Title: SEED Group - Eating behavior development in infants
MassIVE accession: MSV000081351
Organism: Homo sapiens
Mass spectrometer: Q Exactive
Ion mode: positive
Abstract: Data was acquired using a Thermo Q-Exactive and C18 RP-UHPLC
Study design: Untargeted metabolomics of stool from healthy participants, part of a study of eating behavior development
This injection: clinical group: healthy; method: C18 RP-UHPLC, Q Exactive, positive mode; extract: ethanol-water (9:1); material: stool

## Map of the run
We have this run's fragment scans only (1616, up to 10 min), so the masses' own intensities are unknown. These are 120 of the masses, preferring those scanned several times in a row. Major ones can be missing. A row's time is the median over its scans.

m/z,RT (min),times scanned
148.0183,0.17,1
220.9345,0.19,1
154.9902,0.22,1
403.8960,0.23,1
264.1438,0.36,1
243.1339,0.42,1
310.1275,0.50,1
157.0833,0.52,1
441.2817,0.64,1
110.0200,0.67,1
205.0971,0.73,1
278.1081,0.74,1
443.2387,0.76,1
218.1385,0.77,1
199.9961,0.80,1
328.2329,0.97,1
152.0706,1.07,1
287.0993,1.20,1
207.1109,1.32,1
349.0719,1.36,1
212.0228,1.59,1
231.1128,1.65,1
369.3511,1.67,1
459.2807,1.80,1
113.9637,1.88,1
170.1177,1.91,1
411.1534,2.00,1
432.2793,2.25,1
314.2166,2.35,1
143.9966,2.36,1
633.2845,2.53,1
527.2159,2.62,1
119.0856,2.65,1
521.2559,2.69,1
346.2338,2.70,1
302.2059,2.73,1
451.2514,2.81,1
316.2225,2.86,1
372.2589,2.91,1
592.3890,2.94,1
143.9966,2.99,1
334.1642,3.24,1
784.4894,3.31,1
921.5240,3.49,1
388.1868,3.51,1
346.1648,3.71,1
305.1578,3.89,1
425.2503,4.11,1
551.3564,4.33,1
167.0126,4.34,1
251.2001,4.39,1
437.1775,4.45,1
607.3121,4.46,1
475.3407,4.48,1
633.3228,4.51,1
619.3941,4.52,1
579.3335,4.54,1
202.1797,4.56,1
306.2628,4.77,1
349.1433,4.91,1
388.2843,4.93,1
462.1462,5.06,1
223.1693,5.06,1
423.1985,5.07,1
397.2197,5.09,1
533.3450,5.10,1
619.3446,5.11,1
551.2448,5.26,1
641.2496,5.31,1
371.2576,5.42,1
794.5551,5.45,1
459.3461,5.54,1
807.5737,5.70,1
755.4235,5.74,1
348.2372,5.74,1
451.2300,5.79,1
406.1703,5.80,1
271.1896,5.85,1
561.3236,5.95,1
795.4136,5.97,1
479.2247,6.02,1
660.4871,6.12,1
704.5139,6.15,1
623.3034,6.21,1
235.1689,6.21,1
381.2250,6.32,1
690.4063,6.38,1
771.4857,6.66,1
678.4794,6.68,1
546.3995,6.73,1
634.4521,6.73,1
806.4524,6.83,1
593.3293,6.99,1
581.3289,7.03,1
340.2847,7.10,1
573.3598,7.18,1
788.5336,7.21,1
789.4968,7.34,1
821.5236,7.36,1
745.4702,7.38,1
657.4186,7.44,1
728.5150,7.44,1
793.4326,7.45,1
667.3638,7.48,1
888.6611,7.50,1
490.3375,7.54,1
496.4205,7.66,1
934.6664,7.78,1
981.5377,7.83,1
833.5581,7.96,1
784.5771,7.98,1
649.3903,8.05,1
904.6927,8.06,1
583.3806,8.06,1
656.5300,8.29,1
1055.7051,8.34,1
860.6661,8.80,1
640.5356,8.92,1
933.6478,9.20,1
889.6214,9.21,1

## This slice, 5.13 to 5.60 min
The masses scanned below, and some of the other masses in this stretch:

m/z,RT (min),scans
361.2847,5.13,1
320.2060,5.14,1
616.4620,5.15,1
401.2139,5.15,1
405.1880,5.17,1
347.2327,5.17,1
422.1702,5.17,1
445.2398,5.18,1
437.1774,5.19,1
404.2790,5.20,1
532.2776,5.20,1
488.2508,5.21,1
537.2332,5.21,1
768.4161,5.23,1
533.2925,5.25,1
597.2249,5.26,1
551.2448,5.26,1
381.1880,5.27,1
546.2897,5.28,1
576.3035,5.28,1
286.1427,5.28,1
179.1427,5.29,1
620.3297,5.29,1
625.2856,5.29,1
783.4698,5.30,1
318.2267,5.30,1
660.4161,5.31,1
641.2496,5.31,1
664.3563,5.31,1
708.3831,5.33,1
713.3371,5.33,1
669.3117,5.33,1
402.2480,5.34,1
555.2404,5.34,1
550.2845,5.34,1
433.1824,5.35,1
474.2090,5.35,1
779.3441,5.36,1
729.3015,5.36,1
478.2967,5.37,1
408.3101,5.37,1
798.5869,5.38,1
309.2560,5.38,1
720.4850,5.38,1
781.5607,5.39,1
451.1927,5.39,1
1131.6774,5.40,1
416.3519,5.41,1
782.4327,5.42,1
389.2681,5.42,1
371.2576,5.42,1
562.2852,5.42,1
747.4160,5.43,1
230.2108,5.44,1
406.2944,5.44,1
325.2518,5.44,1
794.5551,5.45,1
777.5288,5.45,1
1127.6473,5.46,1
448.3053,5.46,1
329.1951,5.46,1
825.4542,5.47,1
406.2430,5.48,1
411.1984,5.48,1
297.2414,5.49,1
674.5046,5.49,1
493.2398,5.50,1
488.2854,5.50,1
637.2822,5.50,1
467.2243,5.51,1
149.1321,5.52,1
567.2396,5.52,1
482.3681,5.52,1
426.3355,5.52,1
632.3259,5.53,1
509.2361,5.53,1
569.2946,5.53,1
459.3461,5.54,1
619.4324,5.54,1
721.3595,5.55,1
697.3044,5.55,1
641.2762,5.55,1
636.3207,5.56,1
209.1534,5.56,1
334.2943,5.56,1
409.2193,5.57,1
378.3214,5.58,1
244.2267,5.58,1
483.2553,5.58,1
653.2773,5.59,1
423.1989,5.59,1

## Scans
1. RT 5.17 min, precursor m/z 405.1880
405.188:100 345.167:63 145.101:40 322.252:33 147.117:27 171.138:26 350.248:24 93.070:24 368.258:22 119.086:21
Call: Likely formula C20H30O7 ([M+Na]+, ion C20H30NaO7+).
Peak formulas, by exact mass: m/z 405.188 C20H30NaO7+ precursor | m/z 345.167 C18H26NaO5+ loss of C2H4O2 | m/z 171.138 C10H19O2+ | m/z 147.117 C11H15+ | m/z 145.101 C11H13+ | m/z 119.086 C9H11+ | m/z 93.070 C7H9+

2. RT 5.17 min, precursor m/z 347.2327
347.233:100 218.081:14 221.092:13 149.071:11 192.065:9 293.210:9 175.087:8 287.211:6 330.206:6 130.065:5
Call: Likely formula C20H30N2O3 ([M+H]+, ion C20H31N2O3+).
Peak formulas, by exact mass: m/z 347.233 C20H31N2O3+ precursor | m/z 330.206 C20H28NO3+ loss of NH3 | m/z 293.210 C18H29O3+ loss of C2H2N2 | m/z 287.211 C18H27N2O+ loss of C2H4O2 | m/z 221.092 C11H13N2O3+ loss of C9H18 | m/z 218.081 C12H12NO3+ loss of C8H19N | m/z 192.065 C10H10NO3+ loss of C10H21N | m/z 175.087 C10H11N2O+ loss of C10H20O2 | m/z 149.071 C8H9N2O+ loss of C12H22O2 | m/z 130.065 C9H8N+

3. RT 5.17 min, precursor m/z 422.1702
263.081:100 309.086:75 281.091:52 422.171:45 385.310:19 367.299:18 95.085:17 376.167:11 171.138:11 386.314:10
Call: Likely formula C23H23N3O5 ([M+H]+, ion C23H24N3O5+).
Peak formulas, by exact mass: m/z 422.171 C23H24N3O5+ precursor | m/z 376.167 C22H22N3O3+ loss of CH2O2 | m/z 309.086 C17H13N2O4+ loss of C6H11NO | m/z 281.091 C16H13N2O3+ loss of C7H11NO2 | m/z 263.081 C16H11N2O2+ loss of C7H13NO3 | m/z 95.085 C7H11+

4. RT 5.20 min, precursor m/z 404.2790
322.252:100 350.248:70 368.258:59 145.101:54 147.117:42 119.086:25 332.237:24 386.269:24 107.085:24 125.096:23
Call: Level 3: related to the [M+H]+ ion of 3a-7,12-diketo-cholanic-acid, CC(CCC(=O)O)C1CCC2C3C(=O)CC4CC(O)CCC4(C)C3CC(=O)C12C, with +HN -O (-0.9840 Da). Formula C24H37NO4, [M+H]+. Treat the relationship as a lead only.
Peak formulas, by exact mass: m/z 386.269 C24H36NO3+ loss of H2O | m/z 368.258 C24H34NO2+ loss of 2 H2O | m/z 350.248 C24H32NO+ loss of 3 H2O | m/z 332.237 C24H30N+ | m/z 322.252 C23H32N+ | m/z 147.117 C11H15+ | m/z 145.101 C11H13+ | m/z 119.086 C9H11+ | m/z 107.085 C8H11+

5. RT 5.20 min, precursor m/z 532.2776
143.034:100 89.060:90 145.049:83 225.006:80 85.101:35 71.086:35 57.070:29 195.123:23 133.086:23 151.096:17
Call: Likely formula C22H42O11S ([M+NH4]+, ion C22H46NO11S+). Likely class: Fatty Acyls.
Peak formulas, by exact mass: m/z 225.006 C6H9O7S+ | m/z 195.123 C8H19O5+ | m/z 151.096 C6H15O4+ | m/z 145.049 C6H9O4+ | m/z 143.034 C6H7O4+ | m/z 89.060 C4H9O2+ | m/z 85.101 C6H13+ | m/z 71.086 C5H11+ | m/z 57.070 C4H9+

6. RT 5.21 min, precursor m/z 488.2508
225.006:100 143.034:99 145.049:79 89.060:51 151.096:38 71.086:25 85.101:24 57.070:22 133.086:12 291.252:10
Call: Likely formula C20H38O10S ([M+NH4]+, ion C20H42NO10S+). Likely class: Fatty Acyls.
Peak formulas, by exact mass: m/z 291.252 C16H35O4+ loss of C4H7NO6S | m/z 225.006 C6H9O7S+ | m/z 151.096 C6H15O4+ | m/z 145.049 C6H9O4+ | m/z 143.034 C6H7O4+ | m/z 89.060 C4H9O2+ | m/z 85.101 C6H13+ | m/z 71.086 C5H11+ | m/z 57.070 C4H9+
Candidates for C20H38O10S [M+NH4]+, with the chance of each: CCCCCCCCCCOCCOCCOCCOC(=O)CC(C(=O)O)S(=O)(=O)O (in silico) (0.08) | CCCCCCCCCCOCCOCCOCCOC(=O)C(CC(=O)O)S(=O)(=O)O (in silico) (0.06) | none of these (0.86)

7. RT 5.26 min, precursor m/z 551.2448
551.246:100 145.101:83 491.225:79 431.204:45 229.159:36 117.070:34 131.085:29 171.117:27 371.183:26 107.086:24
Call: Likely formula C26H40O11 ([M+Na]+, ion C26H40NaO11+).
Peak formulas, by exact mass: m/z 551.246 C26H40NaO11+ precursor | m/z 491.225 C24H36NaO9+ loss of C2H4O2 | m/z 371.183 C20H28NaO5+ loss of C6H12O6 | m/z 229.159 C16H21O+ | m/z 171.117 C13H15+ | m/z 145.101 C11H13+ | m/z 131.085 C10H11+ | m/z 117.070 C9H9+ | m/z 107.086 C8H11+

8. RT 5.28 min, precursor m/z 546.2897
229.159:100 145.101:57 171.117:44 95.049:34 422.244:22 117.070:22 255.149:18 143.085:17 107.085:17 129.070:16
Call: Comes out with scan 7, and together they fit one molecule, C26H40O11, as [M+Na]+ there and [M+NH4]+ here. So this ion is probably C26H44NO11+.
Peak formulas, by exact mass: m/z 229.159 C16H21O+ | m/z 171.117 C13H15+ | m/z 145.101 C11H13+ | m/z 143.085 C11H11+ | m/z 129.070 C10H9+ | m/z 117.070 C9H9+ | m/z 107.085 C8H11+ | m/z 95.049 C6H7O+

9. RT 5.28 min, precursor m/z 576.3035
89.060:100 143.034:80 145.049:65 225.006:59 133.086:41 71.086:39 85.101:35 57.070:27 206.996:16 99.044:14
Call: Likely formula C24H46O12S ([M+NH4]+, ion C24H50NO12S+).
Peak formulas, by exact mass: m/z 225.006 C6H9O7S+ | m/z 206.996 C6H7O6S+ | m/z 145.049 C6H9O4+ | m/z 143.034 C6H7O4+ | m/z 99.044 C5H7O2+ | m/z 89.060 C4H9O2+ | m/z 85.101 C6H13+ | m/z 71.086 C5H11+ | m/z 57.070 C4H9+

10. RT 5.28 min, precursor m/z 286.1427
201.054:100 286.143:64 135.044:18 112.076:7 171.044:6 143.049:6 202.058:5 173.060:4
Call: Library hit: Piperine; C17H19NO3; [M+H]+; O=C(C=CC=Cc1ccc2c(c1)OCO2)N1CCCCC1. Compound class: Alkaloids and derivatives.
Peak formulas, by exact mass: m/z 286.143 C17H20NO3+ precursor | m/z 201.054 C12H9O3+ loss of C5H11N | m/z 173.060 C11H9O2+ loss of C6H11NO | m/z 171.044 C11H7O2+ loss of C6H13NO | m/z 143.049 C10H7O+ loss of C7H13NO2 | m/z 135.044 C8H7O2+ loss of C9H13NO | m/z 112.076 C6H10NO+ loss of C11H10O2

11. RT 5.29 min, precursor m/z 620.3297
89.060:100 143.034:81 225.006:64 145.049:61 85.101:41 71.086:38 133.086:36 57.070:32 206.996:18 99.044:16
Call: Likely formula C26H50O13S ([M+NH4]+, ion C26H54NO13S+). Likely class: Fatty Acyls.
Peak formulas, by exact mass: m/z 225.006 C6H9O7S+ | m/z 206.996 C6H7O6S+ | m/z 145.049 C6H9O4+ | m/z 143.034 C6H7O4+ | m/z 99.044 C5H7O2+ | m/z 89.060 C4H9O2+ | m/z 85.101 C6H13+ | m/z 71.086 C5H11+ | m/z 57.070 C4H9+
Candidates for C26H50O13S [M+NH4]+, with the chance of each: CCCCCCCCCCOCCOCCOCCOCCOCCOCCOC(=O)C(CC(=O)O)S(=O)(=O)O (in silico) (0.06) | CCCCCCCCCCOCCOCCOCCOCCOCCOCCOC(=O)CC(C(=O)O)S(=O)(=O)O (in silico) (0.05) | none of these (0.89)

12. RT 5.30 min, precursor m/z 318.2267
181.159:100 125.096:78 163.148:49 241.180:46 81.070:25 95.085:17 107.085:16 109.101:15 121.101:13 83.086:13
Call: Likely formula C16H28O5 ([M+NH4]+, ion C16H32NO5+).
Peak formulas, by exact mass: m/z 241.180 C14H25O3+ loss of C2H7NO2 | m/z 181.159 C12H21O+ loss of C4H11NO4 | m/z 163.148 C12H19+ | m/z 125.096 C8H13O+ loss of C8H19NO4 | m/z 109.101 C8H13+ | m/z 107.085 C8H11+ | m/z 95.085 C7H11+ | m/z 83.086 C6H11+ | m/z 81.070 C6H9+

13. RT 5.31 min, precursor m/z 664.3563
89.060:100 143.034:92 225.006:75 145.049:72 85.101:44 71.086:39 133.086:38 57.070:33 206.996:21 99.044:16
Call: Likely formula C28H54O14S ([M+NH4]+, ion C28H58NO14S+). Likely class: Fatty Acyls.
Peak formulas, by exact mass: m/z 225.006 C6H9O7S+ | m/z 206.996 C6H7O6S+ | m/z 145.049 C6H9O4+ | m/z 143.034 C6H7O4+ | m/z 99.044 C5H7O2+ | m/z 89.060 C4H9O2+ | m/z 85.101 C6H13+ | m/z 71.086 C5H11+ | m/z 57.070 C4H9+
Candidates for C28H54O14S [M+NH4]+, with the chance of each: CCCCCCCCCCOCCOCCOCCOCCOCCOCCOCCOC(=O)CC(C(=O)O)S(=O)(=O)O (in silico) (0.05) | CCCCCCCCCCOCCOCCOCCOCCOCCOCCOCCOC(=O)C(CC(=O)O)S(=O)(=O)O (in silico) (0.05) | none of these (0.90)

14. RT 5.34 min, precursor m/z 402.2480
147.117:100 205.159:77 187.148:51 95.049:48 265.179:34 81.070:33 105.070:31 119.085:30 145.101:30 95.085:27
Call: Likely formula C20H32O7 ([M+NH4]+, ion C20H36NO7+).
Peak formulas, by exact mass: m/z 265.179 C16H25O3+ loss of C4H11NO4 | m/z 205.159 C14H21O+ loss of C6H15NO6 | m/z 187.148 C14H19+ | m/z 147.117 C11H15+ | m/z 145.101 C11H13+ | m/z 119.085 C9H11+ | m/z 105.070 C8H9+ | m/z 95.085 C7H11+ | m/z 95.049 C6H7O+ | m/z 81.070 C6H9+

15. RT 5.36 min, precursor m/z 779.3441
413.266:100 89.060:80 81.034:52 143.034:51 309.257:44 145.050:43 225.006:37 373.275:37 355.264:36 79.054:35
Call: By mass alone: 89.060 C4H9O2+, 81.034 C5H5O+, 79.054 C6H7+. Often a marker: 89.060 (polyethylene glycol unit); isomers are possible.

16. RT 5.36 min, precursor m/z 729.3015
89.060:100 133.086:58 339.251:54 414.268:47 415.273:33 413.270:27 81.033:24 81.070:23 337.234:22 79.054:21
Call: Formula candidates: C40H45N2O11+, score 0.11. By mass alone: 89.060 C4H9O2+, 81.070 C6H9+, 79.054 C6H7+. Often a marker: 89.060 (polyethylene glycol unit); isomers are possible.

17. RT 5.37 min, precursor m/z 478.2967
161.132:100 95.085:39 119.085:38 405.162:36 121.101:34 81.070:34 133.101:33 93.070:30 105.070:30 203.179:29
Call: Formula candidates: C27H44NO4S+, score 0.25. By mass alone: 161.132 C12H17+, 119.085 C9H11+, 105.070 C8H9+, 95.085 C7H11+, 93.070 C7H9+, 81.070 C6H9+.

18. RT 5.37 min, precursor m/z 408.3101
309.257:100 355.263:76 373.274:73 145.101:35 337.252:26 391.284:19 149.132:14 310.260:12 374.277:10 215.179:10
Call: Formula C24H38O4, ion [M+NH4]+. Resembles 12-Ketolithocholic acid (C1(=O)CC2C(CCC3CC(O)CCC32C)C2CCC(C(C)CCC(=O)O)C12C) but not peak for peak; possibly an isomer. Belongs to Steroids and steroid derivatives.
Peak formulas, by exact mass: m/z 391.284 C24H39O4+ loss of NH3 | m/z 373.274 C24H37O3+ loss of H2O + NH3 | m/z 355.263 C24H35O2+ loss of 2 H2O + NH3 | m/z 337.252 C24H33O+ | m/z 309.257 C23H33+ | m/z 215.179 C16H23+ loss of C8H19NO4 | m/z 149.132 C11H17+ | m/z 145.101 C11H13+

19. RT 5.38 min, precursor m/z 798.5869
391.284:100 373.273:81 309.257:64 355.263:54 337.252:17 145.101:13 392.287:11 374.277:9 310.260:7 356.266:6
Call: Elutes with scan 18, and the two masses fit one molecule, C24H38O4, as [M+NH4]+ there and [2M+NH4]+ here. [2M+NH4]+ of C24H38O4; probably 12-Ketolithocholic acid, CC(CCC(=O)O)C1CCC2C3CCC4CC(O)CCC4(C)C3CC(=O)C12C or a near isomer. Likely class: Steroids and steroid derivatives. Another ion of the same compound would help confirm this.
Peak formulas, by exact mass: m/z 391.284 C24H39O4+ | m/z 373.273 C24H37O3+ | m/z 355.263 C24H35O2+ | m/z 337.252 C24H33O+ | m/z 309.257 C23H33+ | m/z 145.101 C11H13+

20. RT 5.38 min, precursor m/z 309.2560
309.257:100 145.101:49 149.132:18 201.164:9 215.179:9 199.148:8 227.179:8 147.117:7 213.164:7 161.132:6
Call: Composition C23H33+; not identified further. May be an in-source fragment.
Peak formulas, by exact mass: m/z 309.257 C23H33+ precursor | m/z 227.179 C17H23+ loss of C6H10 | m/z 215.179 C16H23+ loss of C7H10 | m/z 213.164 C16H21+ loss of C7H12 | m/z 201.164 C15H21+ loss of C8H12 | m/z 199.148 C15H19+ loss of C8H14 | m/z 161.132 C12H17+ loss of C11H16 | m/z 149.132 C11H17+ loss of C12H16 | m/z 147.117 C11H15+ loss of C12H18 | m/z 145.101 C11H13+ loss of C12H20

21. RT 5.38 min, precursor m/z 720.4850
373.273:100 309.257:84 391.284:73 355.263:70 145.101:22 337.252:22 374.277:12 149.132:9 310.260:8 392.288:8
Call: By mass alone: 149.132 C11H17+, 145.101 C11H13+.

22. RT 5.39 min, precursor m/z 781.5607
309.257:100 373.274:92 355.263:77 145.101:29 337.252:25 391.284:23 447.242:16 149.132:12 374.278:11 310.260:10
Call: Appears at about the same time as scan 19, and the two masses fit one molecule, C24H38O4, as [2M+NH4]+ there and [2M+H]+ here. So this ion is probably C48H77O8+.
Peak formulas, by exact mass: m/z 391.284 C24H39O4+ | m/z 373.274 C24H37O3+ | m/z 355.263 C24H35O2+ | m/z 337.252 C24H33O+ | m/z 309.257 C23H33+ | m/z 149.132 C11H17+ | m/z 145.101 C11H13+

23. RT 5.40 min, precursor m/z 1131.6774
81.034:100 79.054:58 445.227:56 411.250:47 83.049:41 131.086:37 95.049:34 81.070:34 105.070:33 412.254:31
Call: By mass alone: 131.086 C10H11+, 105.070 C8H9+, 83.049 C5H7O+, 81.070 C6H9+, 81.034 C5H5O+, 79.054 C6H7+.

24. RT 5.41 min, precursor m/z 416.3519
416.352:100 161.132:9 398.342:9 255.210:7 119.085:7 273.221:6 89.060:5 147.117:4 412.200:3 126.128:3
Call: C27H45NO2, [M+H]+: Tomatidine or an isomer (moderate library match). CC1CCC2(NC1)OC1CC3C4CCC5CC(O)CCC5(C)C4CCC3(C)C1C2C. Compound class: Lipids and lipid-like molecules > Steroids and steroid derivatives.
Peak formulas, by exact mass: m/z 416.352 C27H46NO2+ precursor | m/z 398.342 C27H44NO+ loss of H2O | m/z 273.221 C19H29O+ loss of C8H17NO | m/z 255.210 C19H27+ loss of C8H19NO2 | m/z 161.132 C12H17+ | m/z 147.117 C11H15+ | m/z 126.128 C8H16N+ | m/z 119.085 C9H11+

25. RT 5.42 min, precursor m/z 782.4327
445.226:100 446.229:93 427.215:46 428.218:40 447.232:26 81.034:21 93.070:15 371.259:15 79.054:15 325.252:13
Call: By mass alone: 93.070 C7H9+, 81.034 C5H5O+, 79.054 C6H7+.

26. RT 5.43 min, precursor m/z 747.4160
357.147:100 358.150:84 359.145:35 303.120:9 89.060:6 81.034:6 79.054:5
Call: By mass alone: 89.060 C4H9O2+, 81.034 C5H5O+, 79.054 C6H7+.

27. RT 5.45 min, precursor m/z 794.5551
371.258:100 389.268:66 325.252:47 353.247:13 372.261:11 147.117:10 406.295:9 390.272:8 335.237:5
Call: Likely formula C24H36O4 ([2M+NH4]+, ion C48H76NO8+). Likely class: Steroids and steroid derivatives. Another ion of the same compound would help confirm this.
Peak formulas, by exact mass: m/z 406.295 C24H40NO4+ | m/z 389.268 C24H37O4+ | m/z 371.258 C24H35O3+ | m/z 353.247 C24H33O2+ | m/z 335.237 C24H31O+ | m/z 325.252 C23H33O+ | m/z 147.117 C11H15+

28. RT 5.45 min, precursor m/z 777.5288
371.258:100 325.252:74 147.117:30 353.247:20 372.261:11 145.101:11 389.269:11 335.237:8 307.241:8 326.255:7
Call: Comes out with scan 27, and the two masses fit one molecule, C24H36O4, as [2M+NH4]+ there and [2M+H]+ here. The ion is then C48H73O8+.
Peak formulas, by exact mass: m/z 389.269 C24H37O4+ | m/z 371.258 C24H35O3+ | m/z 353.247 C24H33O2+ | m/z 335.237 C24H31O+ | m/z 325.252 C23H33O+ | m/z 307.241 C23H31+ | m/z 147.117 C11H15+ | m/z 145.101 C11H13+

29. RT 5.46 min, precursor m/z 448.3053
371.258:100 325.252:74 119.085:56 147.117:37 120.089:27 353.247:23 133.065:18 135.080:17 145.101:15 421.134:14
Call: Likely formula C26H38O5 ([M+NH4]+, ion C26H42NO5+). Likely class: Steroids and steroid derivatives. A better scan would help confirm this.
Peak formulas, by exact mass: m/z 371.258 C24H35O3+ loss of C2H7NO2 | m/z 353.247 C24H33O2+ | m/z 325.252 C23H33O+ loss of C3H9NO4 | m/z 147.117 C11H15+ | m/z 145.101 C11H13+ | m/z 135.080 C9H11O+ | m/z 133.065 C9H9O+ | m/z 119.085 C9H11+

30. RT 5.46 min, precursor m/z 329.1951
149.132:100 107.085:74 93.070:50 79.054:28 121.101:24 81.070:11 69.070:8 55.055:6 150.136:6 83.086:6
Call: Likely formula C17H28O6 ([M+H]+, ion C17H29O6+). Likely class: Carboxylic acids and derivatives.
Peak formulas, by exact mass: m/z 149.132 C11H17+ loss of C6H12O6 | m/z 107.085 C8H11+ | m/z 93.070 C7H9+ | m/z 83.086 C6H11+ | m/z 81.070 C6H9+ | m/z 79.054 C6H7+ | m/z 69.070 C5H9+ | m/z 55.055 C4H7+

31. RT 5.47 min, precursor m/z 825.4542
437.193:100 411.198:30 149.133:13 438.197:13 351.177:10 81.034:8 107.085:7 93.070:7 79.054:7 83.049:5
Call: By mass alone: 149.133 C11H17+, 107.085 C8H11+, 93.070 C7H9+, 81.034 C5H5O+, 79.054 C6H7+.

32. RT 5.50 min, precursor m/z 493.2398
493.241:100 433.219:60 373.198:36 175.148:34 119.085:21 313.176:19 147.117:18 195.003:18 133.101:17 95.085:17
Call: Likely formula C24H38O9 ([M+Na]+, ion C24H38NaO9+).
Peak formulas, by exact mass: m/z 493.241 C24H38NaO9+ precursor | m/z 433.219 C22H34NaO7+ loss of C2H4O2 | m/z 373.198 C20H30NaO5+ loss of C4H8O4 | m/z 313.176 C18H26NaO3+ loss of C6H12O6 | m/z 175.148 C13H19+ | m/z 147.117 C11H15+ | m/z 119.085 C9H11+ | m/z 95.085 C7H11+

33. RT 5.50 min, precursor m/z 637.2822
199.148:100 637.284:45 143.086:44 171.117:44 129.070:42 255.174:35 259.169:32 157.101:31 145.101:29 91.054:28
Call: Tentative composition C30H46NaO13+.
Peak formulas, by exact mass: m/z 637.284 C30H46NaO13+ precursor | m/z 259.169 C17H23O2+ | m/z 255.174 C18H23O+ | m/z 199.148 C15H19+ | m/z 171.117 C13H15+ | m/z 157.101 C12H13+ | m/z 145.101 C11H13+ | m/z 143.086 C11H11+ | m/z 129.070 C10H9+ | m/z 91.054 C7H7+

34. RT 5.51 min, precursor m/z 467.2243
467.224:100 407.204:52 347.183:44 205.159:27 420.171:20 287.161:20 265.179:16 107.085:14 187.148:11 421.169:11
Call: Likely formula C22H36O9 ([M+Na]+, ion C22H36NaO9+).
Peak formulas, by exact mass: m/z 467.224 C22H36NaO9+ precursor | m/z 407.204 C20H32NaO7+ loss of C2H4O2 | m/z 347.183 C18H28NaO5+ loss of C4H8O4 | m/z 287.161 C16H24NaO3+ loss of C6H12O6 | m/z 265.179 C16H25O3+ | m/z 205.159 C14H21O+ | m/z 187.148 C14H19+ | m/z 107.085 C8H11+

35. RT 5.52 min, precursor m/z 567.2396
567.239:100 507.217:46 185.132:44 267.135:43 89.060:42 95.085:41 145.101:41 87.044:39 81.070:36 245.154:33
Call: Tentative composition C26H40NaO12+.
Peak formulas, by exact mass: m/z 567.239 C26H40NaO12+ precursor | m/z 507.217 C24H36NaO10+ loss of C2H4O2 | m/z 267.135 C16H20NaO2+ | m/z 245.154 C16H21O2+ | m/z 185.132 C14H17+ | m/z 145.101 C11H13+ | m/z 95.085 C7H11+ | m/z 89.060 C4H9O2+ | m/z 87.044 C4H7O2+ | m/z 81.070 C6H9+

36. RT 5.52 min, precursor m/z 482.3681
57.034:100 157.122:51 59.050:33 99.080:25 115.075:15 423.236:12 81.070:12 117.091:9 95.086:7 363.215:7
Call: Likely formula C24H48O8 ([M+NH4]+, ion C24H52NO8+).
Peak formulas, by exact mass: m/z 157.122 C9H17O2+ | m/z 117.091 C6H13O2+ | m/z 115.075 C6H11O2+ | m/z 99.080 C6H11O+ | m/z 95.086 C7H11+ | m/z 81.070 C6H9+ | m/z 59.050 C3H7O+ | m/z 57.034 C3H5O+
Candidates for C24H48O8 [M+NH4]+, with the chance of each: C=CCOCC(C)OCC(C)OCC(C)OCC(C)OCC(C)OCC(C)OCC(C)O (in silico) (0.10) | 1,5,9,13,17,21,25,29-octaoxacyclodotriacontane, C1COCCCOCCCOCCCOCCCOCCCOCCCOCCCOC1 (0.08) | none of these (0.82)

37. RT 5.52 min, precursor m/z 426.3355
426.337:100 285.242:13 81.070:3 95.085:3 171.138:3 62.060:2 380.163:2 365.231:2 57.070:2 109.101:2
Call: By mass alone: 109.101 C8H13+, 95.085 C7H11+, 81.070 C6H9+, 62.060 C2H8NO+, 57.070 C4H9+.

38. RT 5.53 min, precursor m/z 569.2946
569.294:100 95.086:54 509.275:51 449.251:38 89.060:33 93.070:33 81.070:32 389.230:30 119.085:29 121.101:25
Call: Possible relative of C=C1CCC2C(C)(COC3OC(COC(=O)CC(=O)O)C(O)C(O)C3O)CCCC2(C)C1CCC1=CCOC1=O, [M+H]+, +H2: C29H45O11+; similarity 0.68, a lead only. Formula candidates: C29H45O11+, score 0.76. Assuming C29H45O11+: fragment formulas: 509.275 C27H41O9+, 449.251 C25H37O7+, 389.230 C23H33O5+, 119.085 C9H11+, 95.086 C7H11+, 93.070 C7H9+, 89.060 C4H9O2+, 81.070 C6H9+. Losses from the precursor: C2H4O2 to 509.275, C6H12O6 to 389.230.

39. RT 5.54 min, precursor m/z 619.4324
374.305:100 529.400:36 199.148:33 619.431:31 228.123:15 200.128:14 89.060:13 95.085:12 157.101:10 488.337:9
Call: Formula candidates: C35H59N2O7+, score 0.27. By mass alone: 157.101 C12H13+, 95.085 C7H11+, 89.060 C4H9O2+.

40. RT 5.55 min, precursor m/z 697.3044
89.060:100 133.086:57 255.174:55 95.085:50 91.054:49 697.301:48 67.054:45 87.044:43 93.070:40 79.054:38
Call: Formula candidates: C34H49O15+, score 0.71; C27H54O18P+, score 0.16; C29H49N2O17+, score 0.08. The first would be C34H48O15 as [M+H]+. Assuming C34H49O15+: assigned ions: 255.174 C18H23O+, 95.085 C7H11+, 93.070 C7H9+, 91.054 C7H7+, 89.060 C4H9O2+, 87.044 C4H7O2+, 79.054 C6H7+, 67.054 C5H7+.

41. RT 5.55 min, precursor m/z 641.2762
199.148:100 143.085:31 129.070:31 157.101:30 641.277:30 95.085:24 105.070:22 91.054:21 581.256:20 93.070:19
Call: Formula candidates: C26H45N2O16+, score 0.46; C31H45O14+, score 0.15. Losses from the precursor: C2H4O2 to 581.256. By mass alone: 157.101 C12H13+, 143.085 C11H11+, 129.070 C10H9+, 105.070 C8H9+, 95.085 C7H11+, 93.070 C7H9+, 91.054 C7H7+. Often a marker: 91.054 (benzyl or tropylium); isomers are possible.

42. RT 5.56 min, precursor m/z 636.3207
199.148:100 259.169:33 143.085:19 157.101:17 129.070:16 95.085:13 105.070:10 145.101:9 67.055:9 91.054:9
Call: Formula candidates: C29H50NO14+, score 0.55. Assuming C29H50NO14+: fragments: 259.169 C17H23O2+, 199.148 C15H19+, 157.101 C12H13+, 145.101 C11H13+, 143.085 C11H11+, 129.070 C10H9+, 105.070 C8H9+, 95.085 C7H11+, 91.054 C7H7+, 67.055 C5H7+.

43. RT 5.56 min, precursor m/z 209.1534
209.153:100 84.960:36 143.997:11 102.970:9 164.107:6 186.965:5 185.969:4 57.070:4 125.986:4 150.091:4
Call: Tentative composition C13H21O2+.

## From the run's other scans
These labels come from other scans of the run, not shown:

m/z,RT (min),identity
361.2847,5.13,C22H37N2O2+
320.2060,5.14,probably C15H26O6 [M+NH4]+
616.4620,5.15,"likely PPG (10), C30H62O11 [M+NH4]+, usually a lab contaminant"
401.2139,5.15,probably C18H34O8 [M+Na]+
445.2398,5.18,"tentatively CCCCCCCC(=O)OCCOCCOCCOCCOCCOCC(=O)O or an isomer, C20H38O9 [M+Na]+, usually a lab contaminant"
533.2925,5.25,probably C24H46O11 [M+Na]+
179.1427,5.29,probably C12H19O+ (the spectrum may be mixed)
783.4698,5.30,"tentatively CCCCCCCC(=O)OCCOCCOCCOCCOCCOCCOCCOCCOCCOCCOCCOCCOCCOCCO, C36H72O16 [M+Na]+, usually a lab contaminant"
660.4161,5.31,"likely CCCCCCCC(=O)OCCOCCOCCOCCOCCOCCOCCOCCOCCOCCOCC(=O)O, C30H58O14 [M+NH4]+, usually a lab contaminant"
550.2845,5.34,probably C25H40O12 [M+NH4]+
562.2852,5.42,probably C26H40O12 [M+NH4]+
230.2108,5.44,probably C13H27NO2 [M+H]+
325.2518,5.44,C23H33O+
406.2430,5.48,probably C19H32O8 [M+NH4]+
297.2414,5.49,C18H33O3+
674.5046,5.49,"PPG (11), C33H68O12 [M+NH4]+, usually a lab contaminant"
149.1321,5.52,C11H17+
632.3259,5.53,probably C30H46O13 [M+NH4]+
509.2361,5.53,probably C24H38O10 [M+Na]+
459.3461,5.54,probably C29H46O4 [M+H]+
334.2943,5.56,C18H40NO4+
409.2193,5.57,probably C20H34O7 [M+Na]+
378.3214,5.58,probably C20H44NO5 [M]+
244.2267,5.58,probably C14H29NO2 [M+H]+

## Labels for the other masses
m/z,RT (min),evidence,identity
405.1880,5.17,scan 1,probably C20H30O7 [M+Na]+
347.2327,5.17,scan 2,probably C20H30N2O3 [M+H]+
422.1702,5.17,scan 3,probably C23H23N3O5 [M+H]+
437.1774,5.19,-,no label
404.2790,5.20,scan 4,probably C24H37NO4 [M+H]+
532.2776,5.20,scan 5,"probably C22H42O11S [M+NH4]+, in a PEG-type series, so probably a contaminant"
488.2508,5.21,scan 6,"probably C20H38O10S [M+NH4]+, in a PEG-type series, so probably a contaminant"
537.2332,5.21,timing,"probably [M+Na]+ of the molecule that gives 532.2776 (C22H42O11S), in a PEG-type series, so probably a contaminant"
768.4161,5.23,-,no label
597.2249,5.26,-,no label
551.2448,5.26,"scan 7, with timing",probably [M+Na]+ of the molecule that gives 546.2897 (C26H40O11)
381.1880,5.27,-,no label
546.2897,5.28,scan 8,probably C26H40O11 [M+NH4]+
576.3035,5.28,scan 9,"probably C24H46O12S [M+NH4]+, in a PEG-type series, so probably a contaminant"
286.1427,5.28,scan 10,"putatively Piperine, C17H19NO3 [M+H]+"
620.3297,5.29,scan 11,"probably C26H50O13S [M+NH4]+, in a PEG-type series, so probably a contaminant"
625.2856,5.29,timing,"probably [M+Na]+ of the molecule that gives 620.3297 (C26H50O13S), in a PEG-type series, so probably a contaminant"
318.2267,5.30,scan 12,probably C16H28O5 [M+NH4]+
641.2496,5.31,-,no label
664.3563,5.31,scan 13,"probably C28H54O14S [M+NH4]+, in a PEG-type series, so probably a contaminant"
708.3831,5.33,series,"likely a PEG-type polymer or detergent, in a series with steps of C2H4O"
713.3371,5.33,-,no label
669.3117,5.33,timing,"probably [M+Na]+ of the molecule that gives 664.3563 (C28H54O14S), in a PEG-type series, so probably a contaminant"
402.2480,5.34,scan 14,probably C20H32O7 [M+NH4]+
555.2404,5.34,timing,probably [M+Na]+ of the molecule that gives 550.2845 (C25H40O12)
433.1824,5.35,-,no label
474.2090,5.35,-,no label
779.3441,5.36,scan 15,no label
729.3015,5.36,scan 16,no label
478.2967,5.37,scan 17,no label
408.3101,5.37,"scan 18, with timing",probably [M+NH4]+ of the molecule that gives 798.5869 (likely 12-Ketolithocholic acid or an isomer)
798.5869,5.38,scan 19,"likely 12-Ketolithocholic acid or an isomer, C24H38O4 [2M+NH4]+"
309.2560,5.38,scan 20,probably C23H33+
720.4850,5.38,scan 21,no label
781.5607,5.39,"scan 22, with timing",probably [2M+H]+ of the molecule that gives 798.5869 (likely 12-Ketolithocholic acid or an isomer)
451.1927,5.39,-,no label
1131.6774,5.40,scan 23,no label
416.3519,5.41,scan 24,"tentatively Tomatidine or an isomer, C27H45NO2 [M+H]+"
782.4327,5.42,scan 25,no label
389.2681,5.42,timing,probably [M+H]+ of the molecule that gives 794.5551 (C24H36O4)
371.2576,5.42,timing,probably [M+H-H2O]+ of the molecule that gives 794.5551 (C24H36O4)
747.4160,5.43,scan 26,no label
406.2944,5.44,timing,probably [M+NH4]+ of the molecule that gives 794.5551 (C24H36O4)
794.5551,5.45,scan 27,probably C24H36O4 [2M+NH4]+
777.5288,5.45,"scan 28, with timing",probably [2M+H]+ of the molecule that gives 794.5551 (C24H36O4)
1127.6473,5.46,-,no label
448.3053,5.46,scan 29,probably C26H38O5 [M+NH4]+
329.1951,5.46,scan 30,probably C17H28O6 [M+H]+
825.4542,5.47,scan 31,no label
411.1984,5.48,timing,probably [M+Na]+ of the molecule that gives 406.2430 (C19H32O8)
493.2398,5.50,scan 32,probably C24H38O9 [M+Na]+
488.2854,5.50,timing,probably [M+NH4]+ of the molecule that gives 493.2398 (C24H38O9)
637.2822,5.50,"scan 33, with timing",probably [M+Na]+ of the molecule that gives 632.3259 (C30H46O13)
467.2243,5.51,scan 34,probably C22H36O9 [M+Na]+
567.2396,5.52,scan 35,tentatively C26H40NaO12+
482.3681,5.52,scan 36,probably C24H48O8 [M+NH4]+
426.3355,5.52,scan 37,no label
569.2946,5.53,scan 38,no label
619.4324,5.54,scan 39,no label
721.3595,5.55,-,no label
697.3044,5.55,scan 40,no label
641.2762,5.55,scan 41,no label
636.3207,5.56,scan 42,no label
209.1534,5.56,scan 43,tentatively C13H21O2+
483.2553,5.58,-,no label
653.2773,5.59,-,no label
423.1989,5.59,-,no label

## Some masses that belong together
- At 5.20 min, 2 masses probably come from one molecule, C22H42O11S, in a PEG-type series, so probably a contaminant: 532.2776 [M+NH4]+ and 537.2332 [M+Na]+.
- At 5.28 min, 2 masses probably come from one molecule, C26H40O11: 546.2897 [M+NH4]+ and 551.2448 [M+Na]+.
- At 5.29 min, 2 masses probably come from one molecule, C26H50O13S, in a PEG-type series, so probably a contaminant: 620.3297 [M+NH4]+ and 625.2856 [M+Na]+.
- At 5.31 min, 2 masses probably come from one molecule, C28H54O14S, in a PEG-type series, so probably a contaminant: 664.3563 [M+NH4]+ and 669.3117 [M+Na]+.
- At 5.34 min, 2 masses probably come from one molecule, C25H40O12: 550.2845 [M+NH4]+ and 555.2404 [M+Na]+.
- At 5.38 min, 3 masses probably come from one molecule, likely 12-Ketolithocholic acid or an isomer (C24H38O4): 798.5869 [2M+NH4]+, 408.3101 [M+NH4]+ and 781.5607 [2M+H]+.
- At 5.45 min, 5 masses probably come from one molecule, C24H36O4: 794.5551 [2M+NH4]+, 389.2681 [M+H]+, 406.2944 [M+NH4]+, 371.2576 [M+H-H2O]+ and 777.5288 [2M+H]+.
- At 5.48 min, 2 masses probably come from one molecule, C19H32O8: 406.2430 [M+NH4]+ and 411.1984 [M+Na]+.
- At 5.50 min, 2 masses probably come from one molecule, C24H38O9: 493.2398 [M+Na]+ and 488.2854 [M+NH4]+.
- At 5.53 min, 2 masses probably come from one molecule, C30H46O13: 632.3259 [M+NH4]+ and 637.2822 [M+Na]+.